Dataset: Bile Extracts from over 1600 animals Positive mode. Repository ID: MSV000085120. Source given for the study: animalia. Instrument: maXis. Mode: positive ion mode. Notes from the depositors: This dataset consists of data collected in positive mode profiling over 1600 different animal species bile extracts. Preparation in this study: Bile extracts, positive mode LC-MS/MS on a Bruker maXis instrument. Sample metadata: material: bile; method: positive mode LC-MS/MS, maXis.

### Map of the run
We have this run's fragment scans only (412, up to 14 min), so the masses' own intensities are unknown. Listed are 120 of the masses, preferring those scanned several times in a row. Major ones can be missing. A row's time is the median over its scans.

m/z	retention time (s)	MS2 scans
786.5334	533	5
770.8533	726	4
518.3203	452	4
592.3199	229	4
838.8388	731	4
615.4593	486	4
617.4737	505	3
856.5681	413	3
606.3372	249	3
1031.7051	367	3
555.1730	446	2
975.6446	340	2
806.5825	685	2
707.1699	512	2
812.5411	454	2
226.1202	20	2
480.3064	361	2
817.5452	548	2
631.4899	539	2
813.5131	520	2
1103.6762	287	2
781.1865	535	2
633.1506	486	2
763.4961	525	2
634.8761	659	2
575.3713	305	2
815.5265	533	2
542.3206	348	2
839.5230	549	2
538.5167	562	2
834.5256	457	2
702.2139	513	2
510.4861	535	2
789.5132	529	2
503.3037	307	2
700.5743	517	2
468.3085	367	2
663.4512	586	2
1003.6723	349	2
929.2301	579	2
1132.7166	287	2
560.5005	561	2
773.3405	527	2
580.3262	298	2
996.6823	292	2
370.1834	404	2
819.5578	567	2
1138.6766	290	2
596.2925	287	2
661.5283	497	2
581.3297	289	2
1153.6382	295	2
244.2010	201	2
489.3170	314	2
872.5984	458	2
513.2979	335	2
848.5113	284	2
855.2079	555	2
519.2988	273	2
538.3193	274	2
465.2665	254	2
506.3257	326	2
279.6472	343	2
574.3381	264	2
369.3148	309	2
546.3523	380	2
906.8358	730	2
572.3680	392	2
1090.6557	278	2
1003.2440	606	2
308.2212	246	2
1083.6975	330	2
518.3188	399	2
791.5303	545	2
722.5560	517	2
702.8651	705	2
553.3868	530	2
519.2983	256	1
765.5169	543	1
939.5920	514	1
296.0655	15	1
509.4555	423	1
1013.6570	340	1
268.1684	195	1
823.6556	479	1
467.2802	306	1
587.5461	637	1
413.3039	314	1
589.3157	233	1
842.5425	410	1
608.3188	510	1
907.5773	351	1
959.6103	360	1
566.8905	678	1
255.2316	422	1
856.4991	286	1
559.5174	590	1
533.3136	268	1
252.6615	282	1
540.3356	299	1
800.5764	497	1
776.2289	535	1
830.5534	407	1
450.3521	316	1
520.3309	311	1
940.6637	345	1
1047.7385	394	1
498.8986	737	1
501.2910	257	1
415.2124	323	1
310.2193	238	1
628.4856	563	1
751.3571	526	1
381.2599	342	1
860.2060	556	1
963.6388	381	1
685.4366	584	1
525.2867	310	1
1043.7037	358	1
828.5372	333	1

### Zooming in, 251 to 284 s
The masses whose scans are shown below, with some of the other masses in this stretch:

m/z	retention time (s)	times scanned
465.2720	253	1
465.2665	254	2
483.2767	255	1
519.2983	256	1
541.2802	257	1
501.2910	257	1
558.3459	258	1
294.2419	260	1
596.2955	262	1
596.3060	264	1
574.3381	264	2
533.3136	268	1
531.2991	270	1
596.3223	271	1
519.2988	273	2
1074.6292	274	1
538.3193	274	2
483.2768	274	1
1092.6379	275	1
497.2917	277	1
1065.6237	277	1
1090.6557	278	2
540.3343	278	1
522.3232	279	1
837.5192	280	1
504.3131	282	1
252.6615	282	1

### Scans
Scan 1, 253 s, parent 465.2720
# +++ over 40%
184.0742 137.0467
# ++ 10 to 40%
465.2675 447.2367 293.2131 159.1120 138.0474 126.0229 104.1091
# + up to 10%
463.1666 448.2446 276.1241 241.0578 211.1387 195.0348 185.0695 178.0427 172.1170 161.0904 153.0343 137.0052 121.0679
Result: Tentative formulas, best first: C20H41N4O6S+ 0.21. Small ions: 161.0904 C6H13N2O3+.

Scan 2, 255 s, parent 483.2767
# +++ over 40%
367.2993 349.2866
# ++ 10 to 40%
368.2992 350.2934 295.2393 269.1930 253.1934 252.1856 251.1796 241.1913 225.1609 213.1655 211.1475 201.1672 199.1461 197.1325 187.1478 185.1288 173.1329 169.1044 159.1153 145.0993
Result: Ion formula C26H43O6S+; adduct and structure open. Estimated probability 0.96.
Peak assignments:
159.1153 C12H15+
169.1044 C10H17S+
173.1329 C13H17+
187.1478 C14H19+
197.1325 C15H17+
199.1461 C15H19+
201.1672 C12H25S+
211.1475 C16H19+
251.1796 C19H23+
253.1934 C19H25+
269.1930 C16H29OS+
295.2393 C22H31+
367.2993 C23H43OS+

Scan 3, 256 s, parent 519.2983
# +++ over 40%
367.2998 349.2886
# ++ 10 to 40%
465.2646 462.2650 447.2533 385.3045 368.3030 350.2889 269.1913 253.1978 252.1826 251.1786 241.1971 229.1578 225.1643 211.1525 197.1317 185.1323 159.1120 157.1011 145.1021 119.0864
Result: Tentatively CC(CCC(CCO)OS(=O)(=O)O)C1CCC2C3C(O)CC4CC(O)CCC4(C)C3CC(O)C12C or a related isomer (C26H46O8S, [M+H]+). Estimated probability 0.56.
Peak assignments:
119.0864 C9H11+
145.1021 C11H13+
157.1011 C12H13+
185.1323 C14H17+
197.1317 C15H17+
211.1525 C13H23S+
225.1643 C17H21+
229.1578 C16H21O+
251.1786 C19H23+
253.1978 C16H29S+
349.2886 C23H41S+
367.2998 C23H43OS+
447.2533 C26H39O4S+
465.2646 C26H41O5S+ loss of 3 H2O
Chance of each structure for C26H46O8S [M+H]+:
CC(CCC(CCO)OS(=O)(=O)O)C1CCC2C3C(O)CC4CC(O)CCC4(C)C3CC(O)C12C: 24%
none of these: 76%

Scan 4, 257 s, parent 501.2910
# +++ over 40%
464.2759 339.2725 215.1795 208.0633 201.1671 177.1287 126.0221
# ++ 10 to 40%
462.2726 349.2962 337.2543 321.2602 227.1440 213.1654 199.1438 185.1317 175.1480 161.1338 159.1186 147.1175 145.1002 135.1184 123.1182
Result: Ion formula probably C26H45O7S+. Another ion of the same compound would help confirm this. Estimated probability 0.61.
Peak assignments:
145.1002 C11H13+
147.1175 C11H15+
159.1186 C9H19S+
161.1338 C12H17+
175.1480 C13H19+
177.1287 C12H17O+
185.1317 C14H17+
201.1671 C12H25S+
215.1795 C16H23+
339.2725 C21H39OS+
349.2962 C19H41O5+

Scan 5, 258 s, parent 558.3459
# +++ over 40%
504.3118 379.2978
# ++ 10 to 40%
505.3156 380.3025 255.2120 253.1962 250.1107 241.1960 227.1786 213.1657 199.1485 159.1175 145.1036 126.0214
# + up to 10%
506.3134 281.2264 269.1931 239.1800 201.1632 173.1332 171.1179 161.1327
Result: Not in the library, but it fragments like a known compound (CC(CCC(=O)NCCS(=O)(=O)O)C1C(O)CC2C3C(O)CC4CC(O)CCC4(C)C3CCC21C) offset by +42.0470 = +C3H6. So [M+H]+ of C29H51NO7S. The scaffold is a hypothesis.
Peak assignments:
126.0214 C2H8NO3S+
145.1036 C8H17S+
159.1175 C12H15+
161.1327 C12H17+
171.1179 C13H15+
173.1332 C13H17+
199.1485 C15H19+
201.1632 C15H21+
213.1657 C13H25S+
227.1786 C17H23+
239.1800 C18H23+
250.1107 C10H20NO4S+
269.1931 C16H29OS+
281.2264 C21H29+
379.2978 C27H39O+
504.3118 C29H46NO4S+ loss of 3 H2O

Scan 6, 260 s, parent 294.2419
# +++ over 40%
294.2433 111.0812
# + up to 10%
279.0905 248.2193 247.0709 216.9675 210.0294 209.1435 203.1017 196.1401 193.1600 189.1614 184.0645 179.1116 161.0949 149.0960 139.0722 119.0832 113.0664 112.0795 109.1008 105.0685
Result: Ion formula probably C18H32NO2+. Estimated probability 0.60.
Peak assignments:
105.0685 C8H9+
109.1008 C8H13+
111.0812 C7H11O+
149.0960 C10H13O+
161.0949 C11H13O+
193.1600 C13H21O+
294.2433 C18H32NO2+ (precursor)

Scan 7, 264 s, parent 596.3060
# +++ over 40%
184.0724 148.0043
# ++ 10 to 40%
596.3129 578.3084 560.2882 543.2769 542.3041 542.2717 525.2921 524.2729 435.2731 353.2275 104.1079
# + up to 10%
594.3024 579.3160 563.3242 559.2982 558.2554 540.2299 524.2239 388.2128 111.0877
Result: Mass differences fit 2 H2O to 560.2882, 3 H2O to 542.2717. Small ions: 104.1079 C5H14NO+. Often a marker: 104.1079 (choline); isomers are possible.

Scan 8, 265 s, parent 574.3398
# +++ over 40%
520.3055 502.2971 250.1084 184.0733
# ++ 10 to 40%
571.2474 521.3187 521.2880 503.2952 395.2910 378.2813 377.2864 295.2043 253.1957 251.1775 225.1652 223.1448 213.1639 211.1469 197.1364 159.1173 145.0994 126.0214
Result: Mass differences fit 3 H2O to 520.3055. Small ions: 159.1173 C12H15+.

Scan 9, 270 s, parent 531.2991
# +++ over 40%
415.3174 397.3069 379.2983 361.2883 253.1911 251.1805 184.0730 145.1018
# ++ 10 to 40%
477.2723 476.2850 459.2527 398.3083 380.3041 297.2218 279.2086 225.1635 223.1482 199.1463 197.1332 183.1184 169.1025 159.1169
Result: Level 3: related to the [M+H]+ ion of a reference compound, CC(CCCC(C)(O)COS(=O)(=O)O)C1CCC2C3C(O)CC4CC(O)CCC4(C)C3CC(O)C12C, with -H2 (-2.0157 Da). Likely C27H46O8S, observed as [M+H]+. The link is tentative.
Peak assignments:
145.1018 C11H13+
159.1169 C12H15+
169.1025 C13H13+
183.1184 C11H19S+
197.1332 C15H17+
199.1463 C15H19+
225.1635 C17H21+
279.2086 C21H27+
361.2883 C24H41S+
459.2527 C27H39O4S+

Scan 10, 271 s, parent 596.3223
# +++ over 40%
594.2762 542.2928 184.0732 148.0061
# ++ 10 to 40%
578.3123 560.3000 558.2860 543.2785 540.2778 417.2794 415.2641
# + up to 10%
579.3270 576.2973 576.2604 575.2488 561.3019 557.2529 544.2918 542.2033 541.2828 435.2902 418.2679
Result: Mass differences fit H2O to 578.3123, 2 H2O to 560.3000, 3 H2O to 542.2928.

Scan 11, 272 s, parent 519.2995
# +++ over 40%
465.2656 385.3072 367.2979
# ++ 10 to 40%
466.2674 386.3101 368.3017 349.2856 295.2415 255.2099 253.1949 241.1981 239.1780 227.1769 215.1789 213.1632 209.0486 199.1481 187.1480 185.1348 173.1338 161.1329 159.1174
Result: C26H47O8S+; most likely C26H46O8S as [M+H]+. No structure assigned. Estimated probability 0.98.
Peak assignments:
159.1174 C12H15+
161.1329 C12H17+
173.1338 C13H17+
185.1348 C11H21S+
187.1480 C14H19+
199.1481 C15H19+
209.0486 C7H13O5S+
213.1632 C16H21+
215.1789 C16H23+
227.1769 C17H23+
239.1780 C18H23+
241.1981 C15H29S+
253.1949 C19H25+
255.2099 C19H27+
465.2656 C26H41O5S+ loss of 3 H2O
Chance of each structure for C26H46O8S [M+H]+:
CC(CCC(CCO)OS(=O)(=O)O)C1CCC2C3C(O)CC4CC(O)CCC4(C)C3CC(O)C12C: 10%
CC(CCC(O)CCOS(=O)(=O)O)C1CCC2C3C(O)CC4CC(O)CCC4(C)C3CC(O)C12C (in silico): 8%
CC(CCC(O)C(C)OS(=O)(=O)O)C1CCC2C3C(O)CC4CC(O)CCC4(C)C3CC(O)C12C (in silico): 4%
none of these: 78%

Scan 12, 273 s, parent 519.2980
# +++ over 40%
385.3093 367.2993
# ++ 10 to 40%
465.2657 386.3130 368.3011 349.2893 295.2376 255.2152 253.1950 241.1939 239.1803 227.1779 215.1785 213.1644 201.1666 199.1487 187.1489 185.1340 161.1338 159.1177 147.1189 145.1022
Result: C26H47O8S+; most likely C26H46O8S as [M+H]+. No structure assigned. Estimated probability 0.98.
Peak assignments:
145.1022 C11H13+
147.1189 C8H19S+
159.1177 C12H15+
187.1489 C14H19+
199.1487 C15H19+
201.1666 C12H25S+
213.1644 C16H21+
215.1785 C16H23+
227.1779 C17H23+
241.1939 C18H25+
253.1950 C19H25+
255.2152 C16H31S+
349.2893 C23H41S+
367.2993 C23H43OS+
385.3093 C23H45O2S+
465.2657 C26H41O5S+ loss of 3 H2O
Chance of each structure for C26H46O8S [M+H]+:
CC(CCC(CCO)OS(=O)(=O)O)C1CCC2C3C(O)CC4CC(O)CCC4(C)C3CC(O)C12C: 10%
CC(CCC(O)CCOS(=O)(=O)O)C1CCC2C3C(O)CC4CC(O)CCC4(C)C3CC(O)C12C (in silico): 8%
CC(CCC(O)C(C)OS(=O)(=O)O)C1CCC2C3C(O)CC4CC(O)CCC4(C)C3CC(O)C12C (in silico): 4%
none of these: 78%

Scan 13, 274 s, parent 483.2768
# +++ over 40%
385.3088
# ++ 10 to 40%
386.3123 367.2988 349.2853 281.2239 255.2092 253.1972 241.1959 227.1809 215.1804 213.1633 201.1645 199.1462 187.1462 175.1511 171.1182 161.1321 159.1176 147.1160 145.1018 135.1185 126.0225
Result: Appears at about the same time as scan 11, and together they fit one molecule, C26H46O8S, as [M+H]+ there and [M+H-2H2O]+ here. The ion is then C26H43O6S+.
Peak assignments:
145.1018 C11H13+
147.1160 C11H15+
159.1176 C12H15+
161.1321 C12H17+
171.1182 C10H19S+
175.1511 C10H23S+
187.1462 C14H19+
199.1462 C15H19+
201.1645 C15H21+
213.1633 C16H21+
253.1972 C16H29S+
255.2092 C19H27+
281.2239 C21H29+
367.2988 C23H43OS+
385.3088 C26H41O2+ loss of H2O4S

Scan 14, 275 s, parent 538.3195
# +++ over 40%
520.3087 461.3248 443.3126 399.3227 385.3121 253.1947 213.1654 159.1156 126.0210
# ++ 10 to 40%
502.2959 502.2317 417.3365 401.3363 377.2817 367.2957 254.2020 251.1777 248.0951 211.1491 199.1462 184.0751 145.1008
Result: Tentative formulas, best first: C29H48NO6S+ 0.67. If C29H48NO6S+: assigned product ions: 520.3087 C29H46NO5S+, 502.2959 C29H44NO4S+, 461.3248 C28H45O5+, 443.3126 C28H43O4+, 417.3365 C27H45O3+, 399.3227 C27H43O2+, 377.2817 C27H37O+, 367.2957 C26H39O+, 253.1947 C19H25+, 251.1777 C19H23+, 248.0951 C10H18NO4S+, 199.1462 C15H19+, 159.1156 C12H15+, 145.1008 C11H13+, 126.0210 C2H8NO3S+. Mass differences fit H2O to 520.3087, 2 H2O to 502.2959.

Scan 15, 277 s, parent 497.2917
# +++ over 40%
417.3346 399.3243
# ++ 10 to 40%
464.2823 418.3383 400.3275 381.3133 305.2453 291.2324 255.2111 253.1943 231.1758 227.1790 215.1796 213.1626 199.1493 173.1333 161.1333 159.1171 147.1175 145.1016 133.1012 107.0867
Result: Ion formula C27H45O6S+; adduct and structure open. Estimated probability 1.00.
Peak assignments:
107.0867 C8H11+
133.1012 C10H13+
145.1016 C11H13+
147.1175 C11H15+
159.1171 C12H15+
161.1333 C12H17+
173.1333 C13H17+
213.1626 C16H21+
215.1796 C16H23+
227.1790 C17H23+
253.1943 C19H25+
255.2111 C19H27+
305.2453 C20H33O2+
399.3243 C27H43O2+ loss of H2O4S
417.3346 C27H45O3+ loss of SO3

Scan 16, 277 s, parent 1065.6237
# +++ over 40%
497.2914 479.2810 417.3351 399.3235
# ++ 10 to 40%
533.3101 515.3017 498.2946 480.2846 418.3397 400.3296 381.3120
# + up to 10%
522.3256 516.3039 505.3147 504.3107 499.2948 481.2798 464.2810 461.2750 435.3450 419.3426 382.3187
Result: Ion formula C54H97O16S2+; adduct and structure open. Estimated probability 1.00. Class: Steroids and steroid derivatives.
Peak assignments:
381.3120 C27H41O+
399.3235 C27H43O2+
435.3450 C27H47O4+
Chance of each structure for C27H48O8S [2M+H]+:
5b-Cyprinol sulfate, CC(CCCC(CO)COS(=O)(=O)O)C1CCC2C3C(O)CC4CC(O)CCC4(C)C3CC(O)C12C: 24%
CC(CCCC(CO)COS(=O)(=O)O)C1CCC2C3C(O)CC4CC(O)CCC4(C)C3C(O)CC12C: 7%
CC(CCCC(C)(O)COS(=O)(=O)O)C1CCC2C3C(O)CC4CC(O)CCC4(C)C3CC(O)C12C: 3%
none of these: 66%

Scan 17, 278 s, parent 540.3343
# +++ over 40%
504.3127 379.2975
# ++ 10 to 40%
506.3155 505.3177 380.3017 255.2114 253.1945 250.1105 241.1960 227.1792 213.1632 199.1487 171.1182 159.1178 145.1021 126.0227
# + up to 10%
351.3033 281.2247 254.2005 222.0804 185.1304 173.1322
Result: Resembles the [M+H-H2O]+ spectrum of (((3a,7a,14a)-3,7,14-trihydroxy-24-oxocholan-24-yl)amino)ethanesulfonic acid (CC(CCC(=O)NCCS(=O)(=O)O)C1CCC2(O)C3C(O)CC4CC(O)CCC4(C)C3CCC12C, m/z 498.2884); the precursor differs by +C3H6. Ion formula C29H50NO6S+. The scaffold is a hypothesis.
Peak assignments:
126.0227 C2H8NO3S+
145.1021 C11H13+
159.1178 C12H15+
171.1182 C13H15+
173.1322 C13H17+
185.1304 C14H17+
199.1487 C15H19+
213.1632 C16H21+
227.1792 C17H23+
250.1105 C10H20NO4S+
253.1945 C19H25+
281.2247 C21H29+
351.3033 C26H39+
379.2975 C27H39O+
504.3127 C29H46NO4S+ loss of 2 H2O

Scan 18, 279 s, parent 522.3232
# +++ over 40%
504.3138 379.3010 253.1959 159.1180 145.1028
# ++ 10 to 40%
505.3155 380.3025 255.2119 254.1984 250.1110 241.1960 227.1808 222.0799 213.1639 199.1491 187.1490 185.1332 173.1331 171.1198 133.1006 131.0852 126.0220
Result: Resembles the [M+H-2H2O]+ spectrum of Anhydroscymnol (CC(CCC1OCC1CO)C1CCC2C3C(O)CC4CC(O)CCC4(C)C3CC(O)C12C, m/z 415.3207); the precursor differs by +C2H5NO2S. That gives C29H48NO5S+. The scaffold is a hypothesis.
Peak assignments:
131.0852 C10H11+
133.1006 C10H13+
145.1028 C8H17S+
159.1180 C12H15+
171.1198 C10H19S+
173.1331 C13H17+
185.1332 C14H17+
187.1490 C14H19+
199.1491 C15H19+
213.1639 C16H21+
504.3138 C29H46NO4S+ loss of H2O

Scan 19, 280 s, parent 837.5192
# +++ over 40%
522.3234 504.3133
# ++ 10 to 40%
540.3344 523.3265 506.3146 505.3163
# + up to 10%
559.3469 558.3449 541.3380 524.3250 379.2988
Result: Ion formula probably C48H76NaO10+. The selected precursor is its M+2 isotope peak.

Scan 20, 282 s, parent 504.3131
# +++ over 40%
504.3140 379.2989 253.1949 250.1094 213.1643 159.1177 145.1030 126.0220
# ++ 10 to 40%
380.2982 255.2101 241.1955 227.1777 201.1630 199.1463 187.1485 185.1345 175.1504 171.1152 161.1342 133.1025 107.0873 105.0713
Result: Precursor ion composition C29H46NO4S+; no structure assigned.
Peak assignments:
126.0220 C2H8NO3S+
133.1025 C10H13+
145.1030 C8H17S+
159.1177 C12H15+
161.1342 C9H21S+
171.1152 C13H15+
175.1504 C10H23S+
185.1345 C11H21S+
187.1485 C14H19+
199.1463 C15H19+
201.1630 C15H21+
213.1643 C16H21+
227.1777 C17H23+
241.1955 C18H25+
253.1949 C19H25+
255.2101 C19H27+
380.2982 C23H42NOS+
504.3140 C29H46NO4S+ (precursor)

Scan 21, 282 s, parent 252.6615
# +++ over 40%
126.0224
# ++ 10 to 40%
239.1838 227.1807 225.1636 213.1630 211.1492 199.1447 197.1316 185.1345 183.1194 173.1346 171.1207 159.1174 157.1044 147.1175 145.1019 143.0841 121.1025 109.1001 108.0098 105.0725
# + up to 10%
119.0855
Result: No confident match or formula.

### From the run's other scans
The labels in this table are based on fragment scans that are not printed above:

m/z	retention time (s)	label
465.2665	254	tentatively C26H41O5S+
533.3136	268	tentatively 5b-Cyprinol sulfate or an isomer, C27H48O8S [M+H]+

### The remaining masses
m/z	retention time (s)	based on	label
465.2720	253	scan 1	unknown
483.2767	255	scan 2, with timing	probably [M+H-2H2O]+ of the molecule that gives 519.2983 (C26H46O8S)
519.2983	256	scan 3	tentatively CC(CCC(CCO)OS(=O)(=O)O)C1CCC2C3C(O)CC4CC(O)CCC4(C)C3CC(O)C12C or an isomer, C26H46O8S [M+H]+
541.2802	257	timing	probably [M+Na]+ of the molecule that gives 519.2983 (C26H46O8S)
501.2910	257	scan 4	tentatively C26H45O7S+
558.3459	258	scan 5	probably C29H51NO7S [M+H]+
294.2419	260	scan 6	tentatively C18H32NO2+
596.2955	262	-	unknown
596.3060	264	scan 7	unknown
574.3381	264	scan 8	unknown
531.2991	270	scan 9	probably C27H46O8S [M+H]+
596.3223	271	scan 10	unknown
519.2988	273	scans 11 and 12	probably C26H46O8S [M+H]+
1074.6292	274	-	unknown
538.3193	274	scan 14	unknown
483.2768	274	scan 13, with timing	probably [M+H-2H2O]+ of the molecule that gives 519.2988 (C26H46O8S)
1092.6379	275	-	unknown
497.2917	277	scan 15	C27H45O6S+
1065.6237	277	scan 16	C54H97O16S2+
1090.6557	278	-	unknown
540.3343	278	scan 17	C29H50NO6S+
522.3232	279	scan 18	C29H48NO5S+
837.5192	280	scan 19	perhaps an isotope peak of C48H76NaO10+
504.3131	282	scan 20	C29H46NO4S+
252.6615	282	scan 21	unknown

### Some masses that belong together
- At 256 s, 3 masses probably come from one molecule, tentatively CC(CCC(CCO)OS(=O)(=O)O)C1CCC2C3C(O)CC4CC(O)CCC4(C)C3CC(O)C12C or an isomer (C26H46O8S): 519.2983 [M+H]+, 541.2802 [M+Na]+ and 483.2767 [M+H-2H2O]+.
- At 273 s, 2 masses probably come from one molecule, C26H46O8S: 519.2988 [M+H]+ and 483.2768 [M+H-2H2O]+.